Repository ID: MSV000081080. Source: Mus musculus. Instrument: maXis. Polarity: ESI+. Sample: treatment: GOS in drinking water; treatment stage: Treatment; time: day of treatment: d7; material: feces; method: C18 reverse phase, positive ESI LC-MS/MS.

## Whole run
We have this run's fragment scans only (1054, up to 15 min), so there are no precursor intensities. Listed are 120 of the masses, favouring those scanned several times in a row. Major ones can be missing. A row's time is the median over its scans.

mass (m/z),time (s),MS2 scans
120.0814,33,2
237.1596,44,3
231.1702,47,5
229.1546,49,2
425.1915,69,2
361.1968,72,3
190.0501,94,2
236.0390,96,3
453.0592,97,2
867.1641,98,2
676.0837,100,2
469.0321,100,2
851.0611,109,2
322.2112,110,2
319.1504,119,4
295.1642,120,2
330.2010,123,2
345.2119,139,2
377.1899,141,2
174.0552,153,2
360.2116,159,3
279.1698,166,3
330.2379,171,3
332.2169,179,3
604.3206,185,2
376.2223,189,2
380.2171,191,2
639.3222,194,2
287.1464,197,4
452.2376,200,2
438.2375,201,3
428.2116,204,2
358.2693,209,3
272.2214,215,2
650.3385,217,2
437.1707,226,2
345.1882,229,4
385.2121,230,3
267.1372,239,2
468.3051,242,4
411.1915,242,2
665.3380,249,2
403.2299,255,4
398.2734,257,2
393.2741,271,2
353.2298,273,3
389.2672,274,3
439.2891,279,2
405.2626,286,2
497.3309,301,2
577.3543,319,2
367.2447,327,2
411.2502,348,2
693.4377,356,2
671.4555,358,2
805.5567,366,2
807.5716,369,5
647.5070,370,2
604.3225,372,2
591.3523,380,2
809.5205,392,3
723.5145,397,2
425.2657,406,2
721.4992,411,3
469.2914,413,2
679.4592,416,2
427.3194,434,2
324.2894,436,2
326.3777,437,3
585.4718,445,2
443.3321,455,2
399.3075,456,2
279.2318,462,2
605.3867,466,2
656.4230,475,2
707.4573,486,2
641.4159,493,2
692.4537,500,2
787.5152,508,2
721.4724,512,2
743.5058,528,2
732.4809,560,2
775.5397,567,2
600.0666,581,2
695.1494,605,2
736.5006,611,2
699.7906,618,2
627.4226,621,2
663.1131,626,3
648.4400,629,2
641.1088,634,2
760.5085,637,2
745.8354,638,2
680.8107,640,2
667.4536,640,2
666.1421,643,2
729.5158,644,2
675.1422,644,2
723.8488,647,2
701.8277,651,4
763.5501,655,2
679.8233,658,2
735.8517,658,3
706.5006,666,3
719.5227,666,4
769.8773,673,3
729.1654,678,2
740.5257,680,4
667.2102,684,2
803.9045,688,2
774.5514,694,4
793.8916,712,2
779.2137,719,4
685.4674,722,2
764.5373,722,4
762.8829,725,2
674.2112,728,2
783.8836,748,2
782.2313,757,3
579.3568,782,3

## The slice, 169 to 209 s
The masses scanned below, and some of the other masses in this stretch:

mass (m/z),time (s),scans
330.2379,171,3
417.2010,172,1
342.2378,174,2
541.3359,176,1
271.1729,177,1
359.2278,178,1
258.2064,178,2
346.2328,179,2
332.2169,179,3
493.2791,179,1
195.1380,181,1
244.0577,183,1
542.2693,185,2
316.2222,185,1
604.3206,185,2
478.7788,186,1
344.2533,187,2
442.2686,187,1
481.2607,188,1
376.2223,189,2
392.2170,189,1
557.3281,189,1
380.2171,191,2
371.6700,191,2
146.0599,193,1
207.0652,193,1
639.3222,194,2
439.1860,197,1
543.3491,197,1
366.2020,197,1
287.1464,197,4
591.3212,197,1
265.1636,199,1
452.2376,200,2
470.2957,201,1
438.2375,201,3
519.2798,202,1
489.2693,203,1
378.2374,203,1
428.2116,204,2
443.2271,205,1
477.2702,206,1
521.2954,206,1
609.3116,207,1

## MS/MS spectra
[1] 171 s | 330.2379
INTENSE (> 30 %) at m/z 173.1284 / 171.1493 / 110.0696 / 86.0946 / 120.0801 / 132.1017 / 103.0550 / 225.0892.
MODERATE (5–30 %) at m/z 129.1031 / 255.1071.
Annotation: Tentative composition C16H32N3O4+.

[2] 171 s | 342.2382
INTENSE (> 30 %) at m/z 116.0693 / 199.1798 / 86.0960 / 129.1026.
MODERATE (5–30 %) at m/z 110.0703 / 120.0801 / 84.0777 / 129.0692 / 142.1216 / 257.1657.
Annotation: Tentative composition C17H32N3O4+. A better scan would help confirm this.
Peaks: 199.1798: C11H23N2O+ (loss of C6H9NO3); 142.1216: C8H16NO+; 129.1026: C6H13N2O+; 129.0692: C10H9+; 120.0801: C8H10N+; 116.0693: C5H10NO2+; 110.0703: C5H8N3+; 86.0960: C5H12N+
Chance of each structure for C17H31N3O4 [M+H]+: Leu-Leu-Pro, CC(C)CC(N)C(=O)NC(CC(C)C)C(=O)N1CCCC1C(=O)O: 15%; Ile-Leu-Pro, CCC(C)C(N)C(=O)NC(CC(C)C)C(=O)N1CCCC1C(=O)O: 12%; Ile-Ile-Pro, CCC(C)C(N)C(=O)NC(C(=O)N1CCCC1C(=O)O)C(C)CC: 11%; Leu-Ile-Pro, CCC(C)C(NC(=O)C(N)CC(C)C)C(=O)N1CCCC1C(=O)O: 10%; none of these: 52%

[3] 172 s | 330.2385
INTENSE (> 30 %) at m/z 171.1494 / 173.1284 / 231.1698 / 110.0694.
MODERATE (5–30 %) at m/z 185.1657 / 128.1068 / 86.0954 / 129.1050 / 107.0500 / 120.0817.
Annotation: Tentative composition C16H32N3O4+.
Peaks: 231.1698: C11H23N2O3+ (loss of C5H9NO); 173.1284: C8H17N2O2+ (loss of C8H15NO2); 171.1494: C9H19N2O+ (loss of C7H13NO3); 128.1068: C7H14NO+; 86.0954: C5H12N+
Chance of each structure for C16H31N3O4 [M+H]+: Val-Val-Ile, CCC(C)C(NC(=O)C(NC(=O)C(N)C(C)C)C(C)C)C(=O)O: 14%; none of these: 86%

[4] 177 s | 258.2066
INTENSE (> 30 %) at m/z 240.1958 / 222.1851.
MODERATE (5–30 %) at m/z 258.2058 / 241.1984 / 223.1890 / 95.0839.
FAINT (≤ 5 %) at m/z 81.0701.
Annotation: C14H28NO3+; most likely C14H27NO3 as [M+H]+. No structure assigned.
Peaks: 258.2058: C14H28NO3+ (precursor); 240.1958: C14H26NO2+ (loss of H2O); 222.1851: C14H24NO+ (loss of 2 H2O); 81.0701: C6H9+ (loss of C8H19NO3)
Chance of each structure for C14H27NO3 [M+H]+: CC1NC(CCCCCCCC(=O)O)CCC1O: 21%; none of these: 79%

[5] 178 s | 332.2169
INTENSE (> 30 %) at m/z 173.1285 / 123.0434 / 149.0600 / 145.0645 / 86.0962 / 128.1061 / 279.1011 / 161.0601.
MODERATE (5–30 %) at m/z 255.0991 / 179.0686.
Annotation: Tentative composition C15H30N3O5+. A better scan would help confirm this.
Peaks: 179.0686: C8H9N3O2+•; 173.1285: C8H17N2O2+ (loss of C7H13NO3); 161.0601: C10H9O2+; 149.0600: C9H9O2+; 145.0645: C10H9O+; 128.1061: C7H14NO+; 123.0434: C7H7O2+; 86.0962: C5H12N+
Chance of each structure for C15H29N3O5 [M+H]+: Ser-Leu-Leu, CC(C)CC(NC(=O)C(CC(C)C)NC(=O)C(N)CO)C(=O)O: 13%; Ser-Ile-Ile, CCC(C)C(NC(=O)C(NC(=O)C(N)CO)C(C)CC)C(=O)O: 10%; Ser-Ile-Leu, CCC(C)C(NC(=O)C(N)CO)C(=O)NC(CC(C)C)C(=O)O: 6%; Thr-Val-Ile, CCC(C)C(NC(=O)C(NC(=O)C(N)C(C)O)C(C)C)C(=O)O: 5%; Ser-Leu-Ile, CCC(C)C(NC(=O)C(CC(C)C)NC(=O)C(N)CO)C(=O)O: 5%; none of these: 61%

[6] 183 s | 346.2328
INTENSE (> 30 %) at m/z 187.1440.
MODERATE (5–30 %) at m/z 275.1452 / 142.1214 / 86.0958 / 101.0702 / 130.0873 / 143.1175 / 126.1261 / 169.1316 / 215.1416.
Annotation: Tentative composition C16H32N3O5+.
Peaks: 215.1416: C15H19O+; 187.1440: C9H19N2O2+ (loss of C7H13NO3); 143.1175: C7H15N2O+; 142.1214: C8H16NO+; 101.0702: C4H9N2O+; 86.0958: C5H12N+
Chance of each structure for C16H31N3O5 [M+H]+: Thr-Ile-Ile, CCC(C)C(NC(=O)C(NC(=O)C(N)C(C)O)C(C)CC)C(=O)O: 22%; Thr-Leu-Ile, CCC(C)C(NC(=O)C(CC(C)C)NC(=O)C(N)C(C)O)C(=O)O: 10%; Thr-Leu-Leu, CC(C)CC(NC(=O)C(CC(C)C)NC(=O)C(N)C(C)O)C(=O)O: 8%; Thr-Ile-Leu, CCC(C)C(NC(=O)C(N)C(C)O)C(=O)NC(CC(C)C)C(=O)O: 7%; none of these: 53%

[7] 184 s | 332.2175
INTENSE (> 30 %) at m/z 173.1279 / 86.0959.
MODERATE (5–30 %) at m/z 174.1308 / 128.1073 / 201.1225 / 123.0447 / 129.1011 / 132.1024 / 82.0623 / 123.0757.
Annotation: C15H30N3O5+; most likely C15H29N3O5 as [M+H]+. No structure assigned.
Peaks: 201.1225: C9H17N2O3+ (loss of C6H13NO2); 173.1279: C8H17N2O2+ (loss of C7H13NO3); 132.1024: C6H14NO2+; 129.1011: C6H13N2O+; 128.1073: C7H14NO+; 123.0757: C3H11N2O3+; 86.0959: C5H12N+
Chance of each structure for C15H29N3O5 [M+H]+: Ser-Leu-Leu, CC(C)CC(NC(=O)C(CC(C)C)NC(=O)C(N)CO)C(=O)O: 21%; Ser-Ile-Ile, CCC(C)C(NC(=O)C(NC(=O)C(N)CO)C(C)CC)C(=O)O: 16%; Ser-Ile-Leu, CCC(C)C(NC(=O)C(N)CO)C(=O)NC(CC(C)C)C(=O)O: 10%; Thr-Val-Ile, CCC(C)C(NC(=O)C(NC(=O)C(N)C(C)O)C(C)C)C(=O)O: 8%; Ser-Leu-Ile, CCC(C)C(NC(=O)C(CC(C)C)NC(=O)C(N)CO)C(=O)O: 8%; none of these: 37%

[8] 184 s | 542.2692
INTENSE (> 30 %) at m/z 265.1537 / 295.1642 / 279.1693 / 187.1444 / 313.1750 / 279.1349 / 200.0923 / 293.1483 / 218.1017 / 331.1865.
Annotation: C25H40N3O10+; most likely C25H39N3O10 as [M+H]+. No structure assigned.
Peaks: 331.1865: C15H27N2O6+; 313.1750: C15H25N2O5+; 295.1642: C15H23N2O4+; 293.1483: C15H21N2O4+; 279.1693: C15H23N2O3+; 279.1349: C17H17N3O+•; 265.1537: C14H21N2O3+; 218.1017: C9H16NO5+; 187.1444: C9H19N2O2+
Chance of each structure for C25H39N3O10 [M+H]+: CC(C)CC(NC(=O)C(NCC(=O)C(O)C(O)C(O)CO)C(C)O)C(=O)NC(Cc1ccccc1)C(=O)O (in silico): 18%; CCC(C)C(NC(=O)C(NCC(=O)C(O)C(O)C(O)CO)C(C)O)C(=O)NC(Cc1ccccc1)C(=O)O (in silico): 3%; none of these: 79%

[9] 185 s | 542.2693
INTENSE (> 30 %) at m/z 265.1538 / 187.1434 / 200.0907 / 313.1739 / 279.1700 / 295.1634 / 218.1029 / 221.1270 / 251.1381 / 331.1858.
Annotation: C25H40N3O10+; most likely C25H39N3O10 as [M+H]+. No structure assigned.
Peaks: 331.1858: C15H27N2O6+; 313.1739: C15H25N2O5+; 295.1634: C15H23N2O4+; 279.1700: C15H23N2O3+; 265.1538: C14H21N2O3+; 251.1381: C13H19N2O3+; 221.1270: C12H17N2O2+; 200.0907: C9H14NO4+; 187.1434: C9H19N2O2+
Chance of each structure for C25H39N3O10 [M+H]+: CC(C)CC(NC(=O)C(NCC(=O)C(O)C(O)C(O)CO)C(C)O)C(=O)NC(Cc1ccccc1)C(=O)O (in silico): 18%; CCC(C)C(NC(=O)C(NCC(=O)C(O)C(O)C(O)CO)C(C)O)C(=O)NC(Cc1ccccc1)C(=O)O (in silico): 3%; none of these: 79%

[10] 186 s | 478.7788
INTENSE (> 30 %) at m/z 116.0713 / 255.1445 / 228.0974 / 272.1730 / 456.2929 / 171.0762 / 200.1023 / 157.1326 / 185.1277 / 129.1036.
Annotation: Unassigned.

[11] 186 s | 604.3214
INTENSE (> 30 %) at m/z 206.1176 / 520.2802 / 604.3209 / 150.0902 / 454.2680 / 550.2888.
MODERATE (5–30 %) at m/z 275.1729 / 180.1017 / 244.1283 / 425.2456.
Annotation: Losses from the precursor: 3 H2O to 550.2888.

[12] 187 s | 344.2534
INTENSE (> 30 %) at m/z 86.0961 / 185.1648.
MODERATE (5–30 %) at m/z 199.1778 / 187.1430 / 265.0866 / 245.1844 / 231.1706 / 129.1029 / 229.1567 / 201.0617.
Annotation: Composition C17H34N3O4+; not identified further.
Peaks: 245.1844: C12H25N2O3+ (loss of C5H9NO); 231.1706: C11H23N2O3+ (loss of C6H11NO); 187.1430: C9H19N2O2+ (loss of C8H15NO2); 185.1648: C10H21N2O+ (loss of C7H13NO3); 86.0961: C5H12N+
Chance of each structure for C17H33N3O4 [M+H]+: Ile-Ile-Val, CCC(C)C(N)C(=O)NC(C(=O)NC(C(=O)O)C(C)C)C(C)CC: 5%; Leu-Val-Ile, CCC(C)C(NC(=O)C(NC(=O)C(N)CC(C)C)C(C)C)C(=O)O: 4%; Leu-Val-Leu, CC(C)CC(N)C(=O)NC(C(=O)NC(CC(C)C)C(=O)O)C(C)C: 4%; none of these: 87%

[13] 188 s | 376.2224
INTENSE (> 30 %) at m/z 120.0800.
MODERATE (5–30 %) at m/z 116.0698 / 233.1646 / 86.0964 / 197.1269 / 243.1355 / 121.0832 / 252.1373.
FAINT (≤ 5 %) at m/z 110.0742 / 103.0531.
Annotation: C20H30N3O4+; most likely C20H29N3O4 as [M+H]+. No structure assigned. A better scan would help confirm this.
Peaks: 252.1373: C17H18NO+; 233.1646: C14H21N2O+ (loss of C6H9NO3); 197.1269: C10H17N2O2+ (loss of C10H13NO2); 120.0800: C8H10N+; 116.0698: C5H10NO2+; 103.0531: C8H7+; 86.0964: C5H12N+
Chance of each structure for C20H29N3O4 [M+H]+: Leu-Phe-Pro, CC(C)CC(N)C(=O)NC(Cc1ccccc1)C(=O)N1CCCC1C(=O)O: 11%; Ile-Phe-Pro, CCC(C)C(N)C(=O)NC(Cc1ccccc1)C(=O)N1CCCC1C(=O)O: 6%; Phe-Leu-Pro, CC(C)CC(NC(=O)C(N)Cc1ccccc1)C(=O)N1CCCC1C(=O)O: 4%; Phe-Ile-Pro, CCC(C)C(NC(=O)C(N)Cc1ccccc1)C(=O)N1CCCC1C(=O)O: 3%; none of these: 76%

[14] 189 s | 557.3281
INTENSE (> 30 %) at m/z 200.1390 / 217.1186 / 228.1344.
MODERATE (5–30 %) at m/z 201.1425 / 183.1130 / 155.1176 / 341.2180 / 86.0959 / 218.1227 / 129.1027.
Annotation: Tentative composition C25H45N6O8+.
Peaks: 341.2180: C16H29N4O4+; 228.1344: C10H18N3O3+; 200.1390: C9H18N3O2+; 183.1130: C9H15N2O2+; 155.1176: C8H15N2O+; 129.1027: C6H13N2O+; 86.0959: C5H12N+

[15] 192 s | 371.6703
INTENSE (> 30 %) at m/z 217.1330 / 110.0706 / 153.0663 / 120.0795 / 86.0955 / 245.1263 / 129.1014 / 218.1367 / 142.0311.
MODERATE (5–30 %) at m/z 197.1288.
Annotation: Fragments with one fitting formula: 110.0706 C5H8N3+, 86.0955 C5H12N+.

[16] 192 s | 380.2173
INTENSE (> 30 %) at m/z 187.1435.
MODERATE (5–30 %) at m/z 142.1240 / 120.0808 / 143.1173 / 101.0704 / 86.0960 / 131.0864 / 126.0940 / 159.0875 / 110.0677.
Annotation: C19H30N3O5+; most likely C19H29N3O5 as [M+H]+. No structure assigned.
Peaks: 187.1435: C9H19N2O2+ (loss of C10H11NO3); 143.1173: C7H15N2O+; 120.0808: C8H10N+; 101.0704: C4H9N2O+; 86.0960: C5H12N+
Chance of each structure for C19H29N3O5 [M+H]+: Thr-Leu-Phe, CC(C)CC(NC(=O)C(N)C(C)O)C(=O)NC(Cc1ccccc1)C(=O)O: 14%; Thr-Ile-Phe, CCC(C)C(NC(=O)C(N)C(C)O)C(=O)NC(Cc1ccccc1)C(=O)O: 8%; Leu-Thr-Phe, CC(C)CC(N)C(=O)NC(C(=O)NC(Cc1ccccc1)C(=O)O)C(C)O: 7%; none of these: 71%

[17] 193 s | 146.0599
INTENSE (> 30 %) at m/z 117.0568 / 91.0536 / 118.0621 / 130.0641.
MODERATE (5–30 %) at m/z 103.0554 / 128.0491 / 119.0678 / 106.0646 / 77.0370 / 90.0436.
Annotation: Composition C9H8NO+; not identified further.
Peaks: 128.0491: C9H6N+ (loss of H2O); 117.0568: C8H7N+•; 91.0536: C7H7+ (loss of C2HNO)

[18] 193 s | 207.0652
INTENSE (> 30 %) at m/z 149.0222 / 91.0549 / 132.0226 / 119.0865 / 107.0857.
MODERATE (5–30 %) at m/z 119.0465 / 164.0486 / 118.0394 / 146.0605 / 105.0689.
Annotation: Fragments with one fitting formula: 118.0394 C6H4N3+, 105.0689 C8H9+.

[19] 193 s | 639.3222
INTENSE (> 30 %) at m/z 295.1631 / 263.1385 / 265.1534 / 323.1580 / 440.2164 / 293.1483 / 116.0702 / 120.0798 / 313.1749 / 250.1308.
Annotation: Tentative composition C30H47N4O11+.
Peaks: 323.1580: C16H23N2O5+; 313.1749: C15H25N2O5+; 295.1631: C15H23N2O4+; 293.1483: C15H21N2O4+; 265.1534: C14H21N2O3+; 263.1385: C14H19N2O3+; 250.1308: C13H18N2O3+•; 120.0798: C8H10N+; 116.0702: C5H10NO2+
Chance of each structure for C30H46N4O11 [M+H]+: CC(C)CC(NC(=O)C(NCC(=O)C(O)C(O)C(O)CO)C(C)O)C(=O)NC(Cc1ccccc1)C(=O)N1CCCC1C(=O)O (in silico): 11%; CCC(C)C(NC(=O)C(NCC(=O)C(O)C(O)C(O)CO)C(C)O)C(=O)NC(Cc1ccccc1)C(=O)N1CCCC1C(=O)O (in silico): 6%; none of these: 83%

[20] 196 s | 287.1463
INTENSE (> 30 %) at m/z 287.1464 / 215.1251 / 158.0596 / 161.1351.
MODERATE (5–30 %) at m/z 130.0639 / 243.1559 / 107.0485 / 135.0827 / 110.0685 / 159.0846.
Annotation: Tentative composition C12H24NaO6+. A better scan would help confirm this.

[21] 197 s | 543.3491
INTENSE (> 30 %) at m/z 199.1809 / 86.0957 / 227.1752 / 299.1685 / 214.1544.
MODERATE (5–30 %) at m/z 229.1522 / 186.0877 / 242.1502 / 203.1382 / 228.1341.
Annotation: C25H47N6O7+; most likely C25H46N6O7 as [M+H]+. No structure assigned.
Peaks: 242.1502: C11H20N3O3+; 228.1341: C10H18N3O3+; 227.1752: C12H23N2O2+; 214.1544: C10H20N3O2+; 203.1382: C9H19N2O3+; 199.1809: C11H23N2O+; 86.0957: C5H12N+

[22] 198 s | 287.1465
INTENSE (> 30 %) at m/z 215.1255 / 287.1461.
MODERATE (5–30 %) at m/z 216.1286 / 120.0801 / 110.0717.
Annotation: C12H24NaO6+; most likely C12H24O6 as [M+Na]+. No structure assigned. Likely class: Carboxylic acids and derivatives. A better scan would help confirm this.
Peaks: 287.1461: C12H24NaO6+ (precursor); 215.1255: C9H20NaO4+ (loss of C3H4O2)
Chance of each structure for C12H24O6 [M+Na]+: 3-[2-[2-(2-propoxyethoxy)ethoxy]ethoxy]propanoic acid, CCCOCCOCCOCCOCCC(=O)O: 21%; CC(O)COC(C)COC(C)COC(C)C(=O)O (in silico): 4%; none of these: 75%

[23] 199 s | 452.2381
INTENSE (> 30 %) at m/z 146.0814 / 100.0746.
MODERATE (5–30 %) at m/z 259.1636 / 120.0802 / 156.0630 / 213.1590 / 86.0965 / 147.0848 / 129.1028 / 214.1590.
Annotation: Tentative composition C22H34N3O7+.
Peaks: 259.1636: C12H23N2O4+ (loss of C10H11NO3); 214.1590: C15H20N+; 213.1590: C11H21N2O2+; 146.0814: C6H12NO3+; 129.1028: C6H13N2O+; 120.0802: C8H10N+; 100.0746: C5H10NO+; 86.0965: C5H12N+

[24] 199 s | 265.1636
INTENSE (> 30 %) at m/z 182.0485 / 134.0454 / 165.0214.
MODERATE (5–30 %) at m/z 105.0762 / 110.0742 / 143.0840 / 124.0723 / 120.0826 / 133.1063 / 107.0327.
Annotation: Appears at about the same time as scan 22, and together they fit one molecule, C12H24O6, as [M+Na]+ there and [M+H]+ here. From this scan alone: Fragments with one fitting formula: 107.0327 C3H7O4+.

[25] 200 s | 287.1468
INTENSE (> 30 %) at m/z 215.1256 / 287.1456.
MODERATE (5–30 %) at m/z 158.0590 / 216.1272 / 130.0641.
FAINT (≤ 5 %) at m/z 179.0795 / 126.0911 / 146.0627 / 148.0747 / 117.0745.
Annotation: Tentative composition C12H24NaO6+. A better scan would help confirm this.
Peaks: 287.1456: C12H24NaO6+ (precursor); 215.1256: C9H20NaO4+ (loss of C3H4O2)

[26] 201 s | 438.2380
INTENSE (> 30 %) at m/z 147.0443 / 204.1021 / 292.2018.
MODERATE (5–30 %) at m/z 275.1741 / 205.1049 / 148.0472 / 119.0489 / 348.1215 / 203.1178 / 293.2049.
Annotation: [M+H]+ of C25H31N3O4. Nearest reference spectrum Dicoumaroyl Spermidine, c1cc(O)ccc1C=CC(=O)NCCCNCCCCNC(=O)C=Cc1ccc(O)cc1; the fit is partial, so an isomer is as likely.
Peaks: 292.2018: C16H26N3O2+ (loss of C9H6O2); 275.1741: C16H23N2O2+ (loss of C9H9NO2); 204.1021: C12H14NO2+; 203.1178: C12H15N2O+; 147.0443: C9H7O2+; 119.0489: C8H7O+

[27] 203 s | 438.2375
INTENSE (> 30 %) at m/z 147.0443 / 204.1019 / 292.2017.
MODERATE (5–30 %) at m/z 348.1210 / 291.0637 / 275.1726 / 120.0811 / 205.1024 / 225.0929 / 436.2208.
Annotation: Tentative composition C25H32N3O4+.
Peaks: 292.2017: C16H26N3O2+ (loss of C9H6O2); 204.1019: C12H14NO2+; 147.0443: C9H7O2+; 120.0811: C8H10N+
Chance of each structure for C25H31N3O4 [M+H]+: Dicoumaroyl Spermidine, O=C(C=Cc1ccc(O)cc1)NCCCCNCCCNC(=O)C=Cc1ccc(O)cc1: 33%; O=C1CC(c2ccc(O)cc2)NCCCN(C(=O)C=Cc2ccc(O)cc2)CCCCN1: 8%; none of these: 59%

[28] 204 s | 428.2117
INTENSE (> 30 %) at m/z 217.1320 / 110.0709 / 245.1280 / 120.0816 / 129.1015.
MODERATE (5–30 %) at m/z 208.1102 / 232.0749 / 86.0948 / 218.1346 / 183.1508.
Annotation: Fragments with one fitting formula: 110.0709 C5H8N3+.

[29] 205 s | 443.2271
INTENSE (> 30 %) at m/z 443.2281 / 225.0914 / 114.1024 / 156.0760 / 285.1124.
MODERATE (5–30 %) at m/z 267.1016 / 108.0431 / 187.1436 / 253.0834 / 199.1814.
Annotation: Tentative composition C23H31N4O5+. A better scan would help confirm this.
Peaks: 443.2281: C23H31N4O5+ (precursor); 285.1124: C17H17O4+ (loss of C6H14N4O); 267.1016: C17H15O3+ (loss of C6H16N4O2); 253.0834: C14H11N3O2+•; 225.0914: C15H13O2+; 187.1436: C9H19N2O2+; 156.0760: C6H10N3O2+; 114.1024: C5H12N3+

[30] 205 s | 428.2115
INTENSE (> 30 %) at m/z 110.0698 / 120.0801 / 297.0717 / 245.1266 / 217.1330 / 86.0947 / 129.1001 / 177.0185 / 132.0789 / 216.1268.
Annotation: Fragments with one fitting formula: 120.0801 C8H10N+.

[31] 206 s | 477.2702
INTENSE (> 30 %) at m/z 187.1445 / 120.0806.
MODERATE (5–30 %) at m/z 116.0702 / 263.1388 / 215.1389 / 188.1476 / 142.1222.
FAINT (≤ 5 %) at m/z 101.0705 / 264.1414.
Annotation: C24H37N4O6+; most likely C24H36N4O6 as [M+H]+. No structure assigned.
Peaks: 263.1388: C14H19N2O3+; 215.1389: C10H19N2O3+; 187.1445: C9H19N2O2+; 142.1222: C8H16NO+; 120.0806: C8H10N+; 116.0702: C5H10NO2+; 101.0705: C4H9N2O+
Chance of each structure for C24H36N4O6 [M+H]+: CCC(C)C(NC(=O)C(N)C(C)O)C(=O)NC(Cc1ccccc1)C(=O)N1CCCC1C(=O)O (in silico): 19%; CC(C)CC(NC(=O)C(N)C(C)O)C(=O)NC(Cc1ccccc1)C(=O)N1CCCC1C(=O)O (in silico): 3%; none of these: 78%

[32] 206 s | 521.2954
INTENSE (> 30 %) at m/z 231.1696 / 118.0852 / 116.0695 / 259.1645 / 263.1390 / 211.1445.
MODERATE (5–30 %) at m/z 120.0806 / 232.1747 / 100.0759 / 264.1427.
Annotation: Tentative composition C26H41N4O7+.
Peaks: 263.1390: C14H19N2O3+; 259.1645: C12H23N2O4+; 231.1696: C11H23N2O3+; 211.1445: C11H19N2O2+; 120.0806: C8H10N+; 118.0852: C5H12NO2+; 116.0695: C5H10NO2+; 100.0759: C5H10NO+

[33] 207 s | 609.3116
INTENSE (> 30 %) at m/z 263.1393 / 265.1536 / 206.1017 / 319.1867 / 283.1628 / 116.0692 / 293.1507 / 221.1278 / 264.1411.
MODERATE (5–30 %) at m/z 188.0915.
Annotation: C29H45N4O10+; most likely C29H44N4O10 as [M+H]+. No structure assigned. Likely class: Carboxylic acids and derivatives.
Peaks: 319.1867: C14H27N2O6+; 293.1507: C18H19N3O+•; 265.1536: C14H21N2O3+; 263.1393: C14H19N2O3+; 221.1278: C12H17N2O2+; 206.1017: C8H16NO5+; 188.0915: C8H14NO4+

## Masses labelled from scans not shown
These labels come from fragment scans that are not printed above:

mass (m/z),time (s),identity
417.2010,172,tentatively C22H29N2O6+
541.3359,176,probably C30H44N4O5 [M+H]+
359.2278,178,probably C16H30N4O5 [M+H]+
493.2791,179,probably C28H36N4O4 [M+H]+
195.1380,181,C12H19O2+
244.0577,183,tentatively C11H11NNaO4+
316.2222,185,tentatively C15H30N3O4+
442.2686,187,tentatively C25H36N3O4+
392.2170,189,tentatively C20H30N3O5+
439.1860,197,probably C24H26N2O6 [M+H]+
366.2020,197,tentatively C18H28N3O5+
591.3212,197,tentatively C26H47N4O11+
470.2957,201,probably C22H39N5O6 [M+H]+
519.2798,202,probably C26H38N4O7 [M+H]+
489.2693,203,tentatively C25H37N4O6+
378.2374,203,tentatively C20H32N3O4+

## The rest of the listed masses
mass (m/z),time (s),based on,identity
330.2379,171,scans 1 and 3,tentatively C16H32N3O4+
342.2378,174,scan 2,tentatively C17H32N3O4+
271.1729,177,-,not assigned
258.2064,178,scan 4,probably C14H27NO3 [M+H]+
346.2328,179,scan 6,tentatively C16H32N3O5+
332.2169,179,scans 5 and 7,probably C15H29N3O5 [M+H]+
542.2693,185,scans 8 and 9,probably C25H39N3O10 [M+H]+
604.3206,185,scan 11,not assigned
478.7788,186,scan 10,not assigned
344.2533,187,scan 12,C17H34N3O4+
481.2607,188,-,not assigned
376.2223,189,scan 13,probably C20H29N3O4 [M+H]+
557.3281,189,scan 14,tentatively C25H45N6O8+
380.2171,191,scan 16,probably C19H29N3O5 [M+H]+
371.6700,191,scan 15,not assigned
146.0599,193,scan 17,C9H8NO+
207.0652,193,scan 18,not assigned
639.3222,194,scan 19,tentatively C30H47N4O11+
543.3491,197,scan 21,probably C25H46N6O7 [M+H]+
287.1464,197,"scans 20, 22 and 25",probably C12H24O6 [M+Na]+
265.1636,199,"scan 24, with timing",probably [M+H]+ of the molecule that gives 287.1464 (C12H24O6)
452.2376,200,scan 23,tentatively C22H34N3O7+
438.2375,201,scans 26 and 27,"tentatively Dicoumaroyl Spermidine or an isomer, C25H31N3O4 [M+H]+"
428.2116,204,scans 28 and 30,not assigned
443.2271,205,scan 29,tentatively C23H31N4O5+
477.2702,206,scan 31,probably C24H36N4O6 [M+H]+
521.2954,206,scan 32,tentatively C26H41N4O7+
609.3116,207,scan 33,probably C29H44N4O10 [M+H]+

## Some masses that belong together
- At 197 s, 2 masses probably come from one molecule, C12H24O6: 287.1464 [M+Na]+ and 265.1636 [M+H]+.